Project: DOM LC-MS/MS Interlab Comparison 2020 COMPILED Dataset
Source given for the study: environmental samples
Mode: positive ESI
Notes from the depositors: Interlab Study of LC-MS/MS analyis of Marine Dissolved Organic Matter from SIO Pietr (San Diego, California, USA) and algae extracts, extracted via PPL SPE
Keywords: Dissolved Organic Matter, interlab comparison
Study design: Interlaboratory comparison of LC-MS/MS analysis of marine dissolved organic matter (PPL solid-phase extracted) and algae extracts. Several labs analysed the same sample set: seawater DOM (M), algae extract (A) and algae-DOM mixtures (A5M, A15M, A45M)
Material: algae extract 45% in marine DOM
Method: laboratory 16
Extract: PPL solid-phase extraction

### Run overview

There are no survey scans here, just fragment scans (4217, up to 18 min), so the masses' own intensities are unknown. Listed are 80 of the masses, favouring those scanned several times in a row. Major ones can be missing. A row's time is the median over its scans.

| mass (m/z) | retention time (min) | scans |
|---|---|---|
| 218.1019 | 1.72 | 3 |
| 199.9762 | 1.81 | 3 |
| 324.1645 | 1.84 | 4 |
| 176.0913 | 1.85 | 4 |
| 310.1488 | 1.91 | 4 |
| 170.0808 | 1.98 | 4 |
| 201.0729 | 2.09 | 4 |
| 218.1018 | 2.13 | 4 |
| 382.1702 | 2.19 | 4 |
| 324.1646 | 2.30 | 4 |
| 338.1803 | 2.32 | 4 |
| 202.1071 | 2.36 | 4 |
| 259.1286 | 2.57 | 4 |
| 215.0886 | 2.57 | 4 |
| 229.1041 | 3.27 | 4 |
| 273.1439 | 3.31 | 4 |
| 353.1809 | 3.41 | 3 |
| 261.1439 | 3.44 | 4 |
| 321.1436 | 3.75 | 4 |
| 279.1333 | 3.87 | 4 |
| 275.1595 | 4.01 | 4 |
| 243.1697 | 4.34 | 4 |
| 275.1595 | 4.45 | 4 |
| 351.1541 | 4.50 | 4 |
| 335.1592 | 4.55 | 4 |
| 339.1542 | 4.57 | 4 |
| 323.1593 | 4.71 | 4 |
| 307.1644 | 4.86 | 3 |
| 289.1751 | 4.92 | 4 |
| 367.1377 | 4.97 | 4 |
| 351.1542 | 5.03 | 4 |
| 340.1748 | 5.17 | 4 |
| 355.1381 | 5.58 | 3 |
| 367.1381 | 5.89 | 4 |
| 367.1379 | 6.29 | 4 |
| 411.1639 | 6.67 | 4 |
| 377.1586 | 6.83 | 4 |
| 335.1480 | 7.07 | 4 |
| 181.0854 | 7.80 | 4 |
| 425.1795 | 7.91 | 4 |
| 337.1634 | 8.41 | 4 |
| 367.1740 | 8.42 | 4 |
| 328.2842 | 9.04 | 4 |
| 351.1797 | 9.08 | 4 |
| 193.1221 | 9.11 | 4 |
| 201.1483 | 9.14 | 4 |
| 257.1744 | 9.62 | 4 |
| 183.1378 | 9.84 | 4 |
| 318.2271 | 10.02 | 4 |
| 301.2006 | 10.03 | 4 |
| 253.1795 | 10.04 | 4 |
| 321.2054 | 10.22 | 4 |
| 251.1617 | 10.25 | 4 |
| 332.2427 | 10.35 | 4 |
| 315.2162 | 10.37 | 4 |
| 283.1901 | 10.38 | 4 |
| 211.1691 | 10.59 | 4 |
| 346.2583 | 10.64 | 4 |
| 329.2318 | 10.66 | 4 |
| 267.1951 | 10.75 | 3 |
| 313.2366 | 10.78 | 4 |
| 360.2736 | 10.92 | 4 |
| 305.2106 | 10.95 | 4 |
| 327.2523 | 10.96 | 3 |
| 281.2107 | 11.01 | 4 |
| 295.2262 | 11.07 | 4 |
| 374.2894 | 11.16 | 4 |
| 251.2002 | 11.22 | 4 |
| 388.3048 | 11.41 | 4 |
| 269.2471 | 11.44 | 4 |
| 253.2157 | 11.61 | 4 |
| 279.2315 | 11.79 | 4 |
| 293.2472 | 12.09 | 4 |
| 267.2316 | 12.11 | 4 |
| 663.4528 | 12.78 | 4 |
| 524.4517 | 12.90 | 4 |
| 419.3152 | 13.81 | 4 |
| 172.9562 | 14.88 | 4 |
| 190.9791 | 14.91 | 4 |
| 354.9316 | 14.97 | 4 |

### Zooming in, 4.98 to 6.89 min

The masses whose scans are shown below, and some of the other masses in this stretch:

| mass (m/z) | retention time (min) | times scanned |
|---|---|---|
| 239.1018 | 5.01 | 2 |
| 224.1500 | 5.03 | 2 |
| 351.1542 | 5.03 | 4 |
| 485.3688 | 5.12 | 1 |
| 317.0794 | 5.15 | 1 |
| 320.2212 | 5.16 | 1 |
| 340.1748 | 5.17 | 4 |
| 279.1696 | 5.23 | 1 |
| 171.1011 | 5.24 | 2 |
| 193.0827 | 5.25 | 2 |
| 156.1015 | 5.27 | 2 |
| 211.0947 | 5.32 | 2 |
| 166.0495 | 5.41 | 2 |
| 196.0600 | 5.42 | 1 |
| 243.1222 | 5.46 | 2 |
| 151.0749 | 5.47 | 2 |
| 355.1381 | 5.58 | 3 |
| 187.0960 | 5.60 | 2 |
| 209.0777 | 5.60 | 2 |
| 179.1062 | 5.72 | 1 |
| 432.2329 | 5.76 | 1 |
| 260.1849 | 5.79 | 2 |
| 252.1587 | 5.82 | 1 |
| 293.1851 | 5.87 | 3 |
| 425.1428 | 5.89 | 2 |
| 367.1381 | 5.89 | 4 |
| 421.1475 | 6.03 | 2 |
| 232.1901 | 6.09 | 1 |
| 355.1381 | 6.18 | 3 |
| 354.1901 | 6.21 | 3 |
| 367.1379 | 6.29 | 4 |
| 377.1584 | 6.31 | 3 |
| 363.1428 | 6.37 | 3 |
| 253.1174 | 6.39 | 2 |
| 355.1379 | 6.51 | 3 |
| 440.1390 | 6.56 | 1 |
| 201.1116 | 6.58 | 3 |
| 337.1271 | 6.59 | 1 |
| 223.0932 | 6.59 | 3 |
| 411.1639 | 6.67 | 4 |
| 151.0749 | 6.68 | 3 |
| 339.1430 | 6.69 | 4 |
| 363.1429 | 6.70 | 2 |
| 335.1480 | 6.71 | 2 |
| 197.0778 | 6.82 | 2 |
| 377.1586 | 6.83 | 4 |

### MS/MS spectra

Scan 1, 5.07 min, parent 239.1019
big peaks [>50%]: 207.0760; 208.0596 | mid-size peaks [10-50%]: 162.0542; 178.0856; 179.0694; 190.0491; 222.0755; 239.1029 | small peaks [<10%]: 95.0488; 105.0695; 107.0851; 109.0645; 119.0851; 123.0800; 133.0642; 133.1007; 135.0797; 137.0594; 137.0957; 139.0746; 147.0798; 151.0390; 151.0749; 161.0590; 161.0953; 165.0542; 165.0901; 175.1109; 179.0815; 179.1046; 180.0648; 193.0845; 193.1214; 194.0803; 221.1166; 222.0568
The ion is C11H15N2O4+.
Peak assignments: m/z 239.1029 precursor; m/z 222.0755 C11H12NO4+; m/z 208.0596 C10H10NO4+; m/z 207.0760 C10H11N2O3+; m/z 194.0803 C10H12NO3+; m/z 190.0491 C10H8NO3+; m/z 180.0648 C9H10NO3+; m/z 179.0815 C9H11N2O2+; m/z 179.0694 C10H11O3+; m/z 178.0856 C10H12NO2+; m/z 165.0901 C10H13O2+; m/z 165.0542 C9H9O3+; m/z 162.0542 C9H8NO2+; m/z 161.0590 C10H9O2+; m/z 151.0749 C9H11O2+; m/z 151.0390 C8H7O3+; m/z 147.0798 C10H11O+; m/z 139.0746 C8H11O2+; m/z 137.0957 C9H13O+; m/z 137.0594 C8H9O2+; m/z 135.0797 C9H11O+; m/z 133.1007 C10H13+; m/z 133.0642 C9H9O+; m/z 123.0800 C8H11O+; m/z 119.0851 C9H11+; m/z 109.0645 C7H9O+; m/z 107.0851 C8H11+; m/z 105.0695 C8H9+; m/z 95.0488 C6H7O+

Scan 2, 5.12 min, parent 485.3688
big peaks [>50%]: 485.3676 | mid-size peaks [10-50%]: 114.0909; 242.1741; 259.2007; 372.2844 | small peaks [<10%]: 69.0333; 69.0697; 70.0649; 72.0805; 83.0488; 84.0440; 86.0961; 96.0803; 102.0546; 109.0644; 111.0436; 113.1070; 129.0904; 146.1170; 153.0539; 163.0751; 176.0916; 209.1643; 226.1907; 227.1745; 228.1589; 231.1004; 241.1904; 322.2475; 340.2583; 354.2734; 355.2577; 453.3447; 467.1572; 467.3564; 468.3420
Likely formula C25H48N4O5 ([M+H]+, ion C25H49N4O5+).
Structure candidates for C25H48N4O5 [M+H]+, most likely first: 21% COC(=O)CCCCCNC(=O)CCCCCNC(=O)CCCCCNC(=O)CCCCCN (in silico); 79% not listed
Peak assignments: m/z 485.3676 precursor; m/z 468.3420 C25H46N3O5+; m/z 467.3564 C25H47N4O4+; m/z 372.2844 C19H38N3O4+; m/z 355.2577 C19H35N2O4+; m/z 354.2734 C19H36N3O3+; m/z 340.2583 C18H34N3O3+; m/z 322.2475 C18H32N3O2+; m/z 259.2007 C13H27N2O3+; m/z 242.1741 C13H24NO3+; m/z 241.1904 C13H25N2O2+; m/z 231.1004 C14H15O3+; m/z 228.1589 C12H22NO3+; m/z 227.1745 C12H23N2O2+; m/z 226.1907 C12H24N3O+; m/z 209.1643 C12H21N2O+; m/z 176.0916 C7H14NO4+; m/z 163.0751 C10H11O2+; m/z 153.0539 C8H9O3+; m/z 146.1170 C7H16NO2+; m/z 129.0904 C7H13O2+; m/z 114.0909 C6H12NO+; m/z 113.1070 C6H13N2+; m/z 111.0436 C6H7O2+; m/z 109.0644 C7H9O+; m/z 102.0546 C4H8NO2+; m/z 96.0803 C6H10N+; m/z 86.0961 C5H12N+; m/z 84.0440 C4H6NO+; m/z 83.0488 C5H7O+; m/z 72.0805 C4H10N+; m/z 70.0649 C4H8N+; m/z 69.0697 C5H9+; m/z 69.0333 C4H5O+

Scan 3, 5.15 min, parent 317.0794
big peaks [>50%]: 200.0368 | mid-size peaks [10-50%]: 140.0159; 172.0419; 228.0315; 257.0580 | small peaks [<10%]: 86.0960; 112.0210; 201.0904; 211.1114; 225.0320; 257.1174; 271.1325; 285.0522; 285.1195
Likely formula C12H16N2O6S ([M+H]+, ion C12H17N2O6S+). Likely class: Carboxylic acids and derivatives.
Structure candidates for C12H16N2O6S [M+H]+, most likely first: 11% COC(=O)CNC(=O)C1CSC2(C(=O)OC)CCC(=O)N12 (in silico); 89% not listed
Peak assignments: m/z 257.0580 C10H13N2O4S+; m/z 228.0315 C9H10NO4S+; m/z 225.0320 C9H9N2O3S+; m/z 200.0368 C8H10NO3S+; m/z 172.0419 C7H10NO2S+; m/z 140.0159 C6H6NOS+; m/z 112.0210 C5H6NS+; m/z 86.0960 C5H12N+

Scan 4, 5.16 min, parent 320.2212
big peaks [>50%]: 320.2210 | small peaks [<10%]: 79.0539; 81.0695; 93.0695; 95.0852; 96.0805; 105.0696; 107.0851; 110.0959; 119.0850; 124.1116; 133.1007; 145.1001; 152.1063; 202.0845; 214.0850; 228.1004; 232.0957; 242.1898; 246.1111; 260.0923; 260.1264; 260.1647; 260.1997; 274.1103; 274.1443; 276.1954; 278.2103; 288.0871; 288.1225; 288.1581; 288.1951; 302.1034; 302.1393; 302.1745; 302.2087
The ion is C19H30NO3+.
Peak assignments: m/z 320.2210 precursor; m/z 288.1951 C18H26NO2+; m/z 278.2103 C17H28NO2+; m/z 276.1954 C17H26NO2+; m/z 260.1997 C17H26NO+; m/z 260.1647 C16H22NO2+; m/z 242.1898 C17H24N+; m/z 152.1063 C9H14NO+; m/z 145.1001 C11H13+; m/z 133.1007 C10H13+; m/z 124.1116 C8H14N+; m/z 119.0850 C9H11+; m/z 110.0959 C7H12N+; m/z 107.0851 C8H11+; m/z 105.0696 C8H9+; m/z 96.0805 C6H10N+; m/z 95.0852 C7H11+; m/z 93.0695 C7H9+; m/z 81.0695 C6H9+; m/z 79.0539 C6H7+

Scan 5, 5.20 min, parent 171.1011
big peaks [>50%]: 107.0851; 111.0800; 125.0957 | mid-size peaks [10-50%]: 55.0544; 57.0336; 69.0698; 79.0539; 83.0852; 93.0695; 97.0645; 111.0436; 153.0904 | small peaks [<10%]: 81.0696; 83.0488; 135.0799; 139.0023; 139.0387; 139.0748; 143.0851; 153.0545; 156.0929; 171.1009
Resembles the [M+H]+ spectrum of 6-[(2Z)-pent-2-en-1-yl]oxan-2-one (CCC=CCC1CCCC(=O)O1, m/z 169.1223); the precursor differs by +O -CH2. So [M+H]+ of C9H14O3. Treat the relationship as a lead only.
Peak assignments: m/z 171.1009 precursor; m/z 153.0904 C9H13O2+; m/z 135.0799 C9H11O+; m/z 125.0957 C8H13O+; m/z 111.0800 C7H11O+; m/z 111.0436 C6H7O2+; m/z 107.0851 C8H11+; m/z 97.0645 C6H9O+; m/z 93.0695 C7H9+; m/z 83.0852 C6H11+; m/z 83.0488 C5H7O+; m/z 81.0696 C6H9+; m/z 79.0539 C6H7+; m/z 69.0698 C5H9+; m/z 57.0336 C3H5O+; m/z 55.0544 C4H7+

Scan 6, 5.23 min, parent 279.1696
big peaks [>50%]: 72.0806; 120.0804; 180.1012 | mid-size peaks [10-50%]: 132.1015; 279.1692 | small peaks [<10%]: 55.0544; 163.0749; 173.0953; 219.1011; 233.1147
Level 3: related to the [M+H]+ ion of Valylphenylalanine, CC(C)C(N)C(=O)NC(Cc1ccccc1)C(=O)O, with +CH2 (+14.0157 Da). That gives C15H22N2O3 ([M+H]+). The formula is firmer than the structure.
Peak assignments: m/z 279.1692 precursor; m/z 180.1012 C10H14NO2+; m/z 163.0749 C10H11O2+; m/z 120.0804 C8H10N+; m/z 72.0806 C4H10N+

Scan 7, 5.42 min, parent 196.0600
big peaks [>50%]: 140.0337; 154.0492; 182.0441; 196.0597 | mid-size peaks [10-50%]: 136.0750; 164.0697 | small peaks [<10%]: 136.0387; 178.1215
The ion is C9H10NO4+. Likely class: Pyridines and derivatives.
Peak assignments: m/z 196.0597 precursor; m/z 182.0441 C8H8NO4+; m/z 154.0492 C7H8NO3+; m/z 140.0337 C6H6NO3+; m/z 136.0387 C7H6NO2+

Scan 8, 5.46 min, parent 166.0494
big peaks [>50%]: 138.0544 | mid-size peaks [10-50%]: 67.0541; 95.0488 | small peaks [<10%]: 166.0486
The ion is C8H8NO3+.
Peak assignments: m/z 166.0486 precursor; m/z 138.0544 C7H8NO2+; m/z 95.0488 C6H7O+; m/z 67.0541 C5H7+

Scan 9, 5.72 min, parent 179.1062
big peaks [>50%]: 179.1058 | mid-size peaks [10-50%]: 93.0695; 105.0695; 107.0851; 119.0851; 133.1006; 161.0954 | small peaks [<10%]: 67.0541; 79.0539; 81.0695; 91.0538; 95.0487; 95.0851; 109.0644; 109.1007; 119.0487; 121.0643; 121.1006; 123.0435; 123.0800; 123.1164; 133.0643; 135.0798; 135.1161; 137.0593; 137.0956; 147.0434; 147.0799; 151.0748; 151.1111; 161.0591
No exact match. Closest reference: Dihydrojasmonic Acid, CCCCCC1C(=O)CCC1CC(=O)O ([M+H-2H2O]+ 177.1274), shifted by +1.9793 (+O -CH2). Ion formula C11H15O2+. The formula is firmer than the structure.
Peak assignments: m/z 179.1058 precursor; m/z 161.0954 C11H13O+; m/z 151.1111 C10H15O+; m/z 151.0748 C9H11O2+; m/z 137.0956 C9H13O+; m/z 137.0593 C8H9O2+; m/z 135.1161 C10H15+; m/z 135.0798 C9H11O+; m/z 133.1006 C10H13+; m/z 133.0643 C9H9O+; m/z 123.0800 C8H11O+; m/z 123.0435 C7H7O2+; m/z 121.1006 C9H13+; m/z 121.0643 C8H9O+; m/z 119.0851 C9H11+; m/z 119.0487 C8H7O+; m/z 109.1007 C8H13+; m/z 109.0644 C7H9O+; m/z 107.0851 C8H11+; m/z 105.0695 C8H9+; m/z 95.0851 C7H11+; m/z 95.0487 C6H7O+; m/z 93.0695 C7H9+; m/z 91.0538 C7H7+; m/z 81.0695 C6H9+; m/z 79.0539 C6H7+; m/z 67.0541 C5H7+

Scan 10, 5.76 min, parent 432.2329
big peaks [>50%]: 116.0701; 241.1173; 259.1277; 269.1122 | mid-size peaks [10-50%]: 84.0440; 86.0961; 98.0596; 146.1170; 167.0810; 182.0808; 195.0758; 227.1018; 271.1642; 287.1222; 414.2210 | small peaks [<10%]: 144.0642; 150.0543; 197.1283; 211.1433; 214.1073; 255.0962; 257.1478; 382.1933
Likely formula C19H33N3O8 ([M+H]+, ion C19H34N3O8+). Likely class: Polypeptides.
Peak assignments: m/z 414.2210 C19H32N3O7+; m/z 287.1222 C12H19N2O6+; m/z 271.1642 C13H23N2O4+; m/z 269.1122 C12H17N2O5+; m/z 259.1277 C11H19N2O5+; m/z 255.0962 C11H15N2O5+; m/z 241.1173 C11H17N2O4+; m/z 227.1018 C10H15N2O4+; m/z 214.1073 C10H16NO4+; m/z 211.1433 C11H19N2O2+; m/z 197.1283 C10H17N2O2+; m/z 195.0758 C9H11N2O3+; m/z 182.0808 C9H12NO3+; m/z 167.0810 C8H11N2O2+; m/z 150.0543 C8H8NO2+; m/z 146.1170 C7H16NO2+; m/z 144.0642 C6H10NO3+; m/z 116.0701 C5H10NO2+; m/z 98.0596 C5H8NO+; m/z 86.0961 C5H12N+; m/z 84.0440 C4H6NO+

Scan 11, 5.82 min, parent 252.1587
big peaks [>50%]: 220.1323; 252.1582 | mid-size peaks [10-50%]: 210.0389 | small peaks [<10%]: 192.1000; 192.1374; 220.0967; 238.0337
Likely formula C14H21NO3 ([M+H]+, ion C14H22NO3+).
Structure candidates for C14H21NO3 [M+H]+, most likely first: 10% COC(=O)CCCCCCCc1ccc(O)cn1 (in silico); 90% not listed
Peak assignments: m/z 252.1582 precursor; m/z 220.1323 C13H18NO2+; m/z 192.1374 C12H18NO+

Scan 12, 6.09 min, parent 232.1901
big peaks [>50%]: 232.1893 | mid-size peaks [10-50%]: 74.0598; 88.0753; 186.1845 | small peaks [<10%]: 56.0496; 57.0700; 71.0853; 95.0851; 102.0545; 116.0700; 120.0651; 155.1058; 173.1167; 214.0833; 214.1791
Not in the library, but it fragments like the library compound (CCCCCCCCNC(CO)C(=O)O) offset by +14.0157 = +CH2. Likely C12H25NO3, observed as [M+H]+. The formula is firmer than the structure.
Peak assignments: m/z 232.1893 precursor; m/z 214.1791 C12H24NO2+; m/z 186.1845 C11H24NO+; m/z 120.0651 C4H10NO3+; m/z 116.0700 C5H10NO2+; m/z 102.0545 C4H8NO2+; m/z 88.0753 C4H10NO+; m/z 74.0598 C3H8NO+; m/z 71.0853 C5H11+; m/z 57.0700 C4H9+; m/z 56.0496 C3H6N+

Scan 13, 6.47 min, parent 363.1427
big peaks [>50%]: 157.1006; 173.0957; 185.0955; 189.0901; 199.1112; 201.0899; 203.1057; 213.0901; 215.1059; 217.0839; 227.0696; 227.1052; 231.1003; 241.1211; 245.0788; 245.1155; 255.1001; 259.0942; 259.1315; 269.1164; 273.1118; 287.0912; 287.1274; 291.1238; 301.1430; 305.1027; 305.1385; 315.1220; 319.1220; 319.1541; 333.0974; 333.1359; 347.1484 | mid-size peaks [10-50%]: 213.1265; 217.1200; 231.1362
The ion is C19H23O7+.
Peak assignments: m/z 319.1541 C18H23O5+; m/z 315.1220 C18H19O5+; m/z 305.1385 C17H21O5+; m/z 301.1430 C18H21O4+; m/z 287.1274 C17H19O4+; m/z 287.0912 C16H15O5+; m/z 273.1118 C16H17O4+; m/z 269.1164 C17H17O3+; m/z 259.1315 C16H19O3+; m/z 255.1001 C16H15O3+; m/z 241.1211 C16H17O2+; m/z 231.1003 C14H15O3+; m/z 227.1052 C15H15O2+; m/z 227.0696 C14H11O3+; m/z 215.1059 C14H15O2+; m/z 213.1265 C15H17O+; m/z 213.0901 C14H13O2+; m/z 203.1057 C13H15O2+; m/z 201.0899 C13H13O2+; m/z 199.1112 C14H15O+; m/z 189.0901 C12H13O2+; m/z 185.0955 C13H13O+; m/z 173.0957 C12H13O+; m/z 157.1006 C12H13+

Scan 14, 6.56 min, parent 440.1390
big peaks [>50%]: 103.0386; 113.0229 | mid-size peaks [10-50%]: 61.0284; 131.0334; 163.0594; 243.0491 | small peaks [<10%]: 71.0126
The ion is C16H26NO13+.
Peak assignments: m/z 243.0491 C10H11O7+; m/z 163.0594 C6H11O5+; m/z 131.0334 C5H7O4+; m/z 113.0229 C5H5O3+; m/z 103.0386 C4H7O3+; m/z 71.0126 C3H3O2+; m/z 61.0284 C2H5O2+

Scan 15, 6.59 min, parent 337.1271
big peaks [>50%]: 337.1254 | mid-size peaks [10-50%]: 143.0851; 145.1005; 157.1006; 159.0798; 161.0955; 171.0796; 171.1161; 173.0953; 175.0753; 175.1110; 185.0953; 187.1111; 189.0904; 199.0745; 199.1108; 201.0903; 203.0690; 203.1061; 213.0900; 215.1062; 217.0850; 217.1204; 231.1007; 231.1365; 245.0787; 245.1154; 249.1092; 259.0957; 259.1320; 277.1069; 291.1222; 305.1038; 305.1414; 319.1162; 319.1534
The ion is C17H21O7+.
Peak assignments: m/z 337.1254 precursor; m/z 319.1162 C17H19O6+; m/z 291.1222 C16H19O5+; m/z 277.1069 C15H17O5+; m/z 259.1320 C16H19O3+; m/z 259.0957 C15H15O4+; m/z 231.1365 C15H19O2+; m/z 231.1007 C14H15O3+; m/z 217.0850 C13H13O3+; m/z 215.1062 C14H15O2+; m/z 213.0900 C14H13O2+; m/z 203.1061 C13H15O2+; m/z 203.0690 C12H11O3+; m/z 201.0903 C13H13O2+; m/z 199.1108 C14H15O+; m/z 199.0745 C13H11O2+; m/z 189.0904 C12H13O2+; m/z 187.1111 C13H15O+; m/z 185.0953 C13H13O+; m/z 175.1110 C12H15O+; m/z 175.0753 C11H11O2+; m/z 173.0953 C12H13O+; m/z 171.1161 C13H15+; m/z 171.0796 C12H11O+; m/z 161.0955 C11H13O+; m/z 159.0798 C11H11O+; m/z 157.1006 C12H13+; m/z 145.1005 C11H13+; m/z 143.0851 C11H11+

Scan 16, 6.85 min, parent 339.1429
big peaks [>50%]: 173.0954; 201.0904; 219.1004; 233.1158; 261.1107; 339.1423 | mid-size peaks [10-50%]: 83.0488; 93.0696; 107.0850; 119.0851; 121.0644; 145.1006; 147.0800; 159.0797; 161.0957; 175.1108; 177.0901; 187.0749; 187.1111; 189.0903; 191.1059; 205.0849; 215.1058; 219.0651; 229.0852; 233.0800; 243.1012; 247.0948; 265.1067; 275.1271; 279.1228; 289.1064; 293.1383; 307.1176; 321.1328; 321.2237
Likely formula C17H22O7 ([M+H]+, ion C17H23O7+).
Peak assignments: m/z 339.1423 precursor; m/z 321.1328 C17H21O6+; m/z 307.1176 C16H19O6+; m/z 293.1383 C16H21O5+; m/z 289.1064 C16H17O5+; m/z 279.1228 C15H19O5+; m/z 275.1271 C16H19O4+; m/z 265.1067 C14H17O5+; m/z 261.1107 C15H17O4+; m/z 247.0948 C14H15O4+; m/z 243.1012 C15H15O3+; m/z 233.1158 C14H17O3+; m/z 233.0800 C13H13O4+; m/z 229.0852 C14H13O3+; m/z 219.1004 C13H15O3+; m/z 219.0651 C12H11O4+; m/z 215.1058 C14H15O2+; m/z 205.0849 C12H13O3+; m/z 201.0904 C13H13O2+; m/z 191.1059 C12H15O2+; m/z 189.0903 C12H13O2+; m/z 187.1111 C13H15O+; m/z 187.0749 C12H11O2+; m/z 177.0901 C11H13O2+; m/z 175.1108 C12H15O+; m/z 173.0954 C12H13O+; m/z 161.0957 C11H13O+; m/z 159.0797 C11H11O+; m/z 147.0800 C10H11O+; m/z 145.1006 C11H13+; m/z 121.0644 C8H9O+; m/z 119.0851 C9H11+; m/z 107.0850 C8H11+; m/z 93.0696 C7H9+; m/z 83.0488 C5H7O+

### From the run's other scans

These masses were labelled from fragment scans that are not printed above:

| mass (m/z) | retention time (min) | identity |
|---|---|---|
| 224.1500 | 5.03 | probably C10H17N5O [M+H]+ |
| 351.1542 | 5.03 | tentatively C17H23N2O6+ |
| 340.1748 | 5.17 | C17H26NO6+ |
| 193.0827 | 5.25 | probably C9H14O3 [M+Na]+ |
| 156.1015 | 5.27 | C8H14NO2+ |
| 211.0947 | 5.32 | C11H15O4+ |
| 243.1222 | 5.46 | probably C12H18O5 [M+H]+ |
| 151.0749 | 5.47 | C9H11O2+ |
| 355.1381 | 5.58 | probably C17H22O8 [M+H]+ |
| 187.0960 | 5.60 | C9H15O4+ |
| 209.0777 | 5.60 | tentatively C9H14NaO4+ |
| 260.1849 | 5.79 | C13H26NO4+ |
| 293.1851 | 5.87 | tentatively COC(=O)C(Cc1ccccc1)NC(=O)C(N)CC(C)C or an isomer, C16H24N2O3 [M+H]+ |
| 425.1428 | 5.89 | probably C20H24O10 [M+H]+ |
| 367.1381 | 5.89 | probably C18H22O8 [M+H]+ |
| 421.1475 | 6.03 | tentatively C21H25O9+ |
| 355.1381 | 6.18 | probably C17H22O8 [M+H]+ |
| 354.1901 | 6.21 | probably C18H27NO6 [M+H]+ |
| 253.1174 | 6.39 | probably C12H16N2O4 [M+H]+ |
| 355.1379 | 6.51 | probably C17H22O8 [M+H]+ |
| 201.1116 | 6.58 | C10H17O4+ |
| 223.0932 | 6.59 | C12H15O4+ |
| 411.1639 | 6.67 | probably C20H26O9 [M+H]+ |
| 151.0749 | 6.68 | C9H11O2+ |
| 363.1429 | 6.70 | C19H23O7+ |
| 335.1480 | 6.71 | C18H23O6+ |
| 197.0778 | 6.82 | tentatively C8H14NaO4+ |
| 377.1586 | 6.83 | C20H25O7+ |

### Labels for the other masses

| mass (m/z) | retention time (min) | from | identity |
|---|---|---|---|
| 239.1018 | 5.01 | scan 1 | C11H15N2O4+ |
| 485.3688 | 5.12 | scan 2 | probably C25H48N4O5 [M+H]+ |
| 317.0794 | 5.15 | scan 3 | probably C12H16N2O6S [M+H]+ |
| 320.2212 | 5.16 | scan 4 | C19H30NO3+ |
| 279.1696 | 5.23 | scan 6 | probably C15H22N2O3 [M+H]+ |
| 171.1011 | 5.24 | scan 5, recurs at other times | probably C9H14O3 [M+H]+ (perhaps background, or a peak's tail) |
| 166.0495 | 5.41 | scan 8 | C8H8NO3+ |
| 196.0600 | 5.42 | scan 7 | C9H10NO4+ |
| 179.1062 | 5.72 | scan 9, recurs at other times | C11H15O2+ (perhaps background, or a peak's tail) |
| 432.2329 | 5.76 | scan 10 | probably C19H33N3O8 [M+H]+ |
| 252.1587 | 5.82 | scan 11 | probably C14H21NO3 [M+H]+ |
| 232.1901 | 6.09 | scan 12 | probably C12H25NO3 [M+H]+ |
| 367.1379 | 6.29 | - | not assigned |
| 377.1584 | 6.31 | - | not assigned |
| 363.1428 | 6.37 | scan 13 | C19H23O7+ |
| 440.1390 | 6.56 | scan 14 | C16H26NO13+ |
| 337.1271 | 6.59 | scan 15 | C17H21O7+ |
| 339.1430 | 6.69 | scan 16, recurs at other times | probably C17H22O7 [M+H]+ (perhaps background, or a peak's tail) |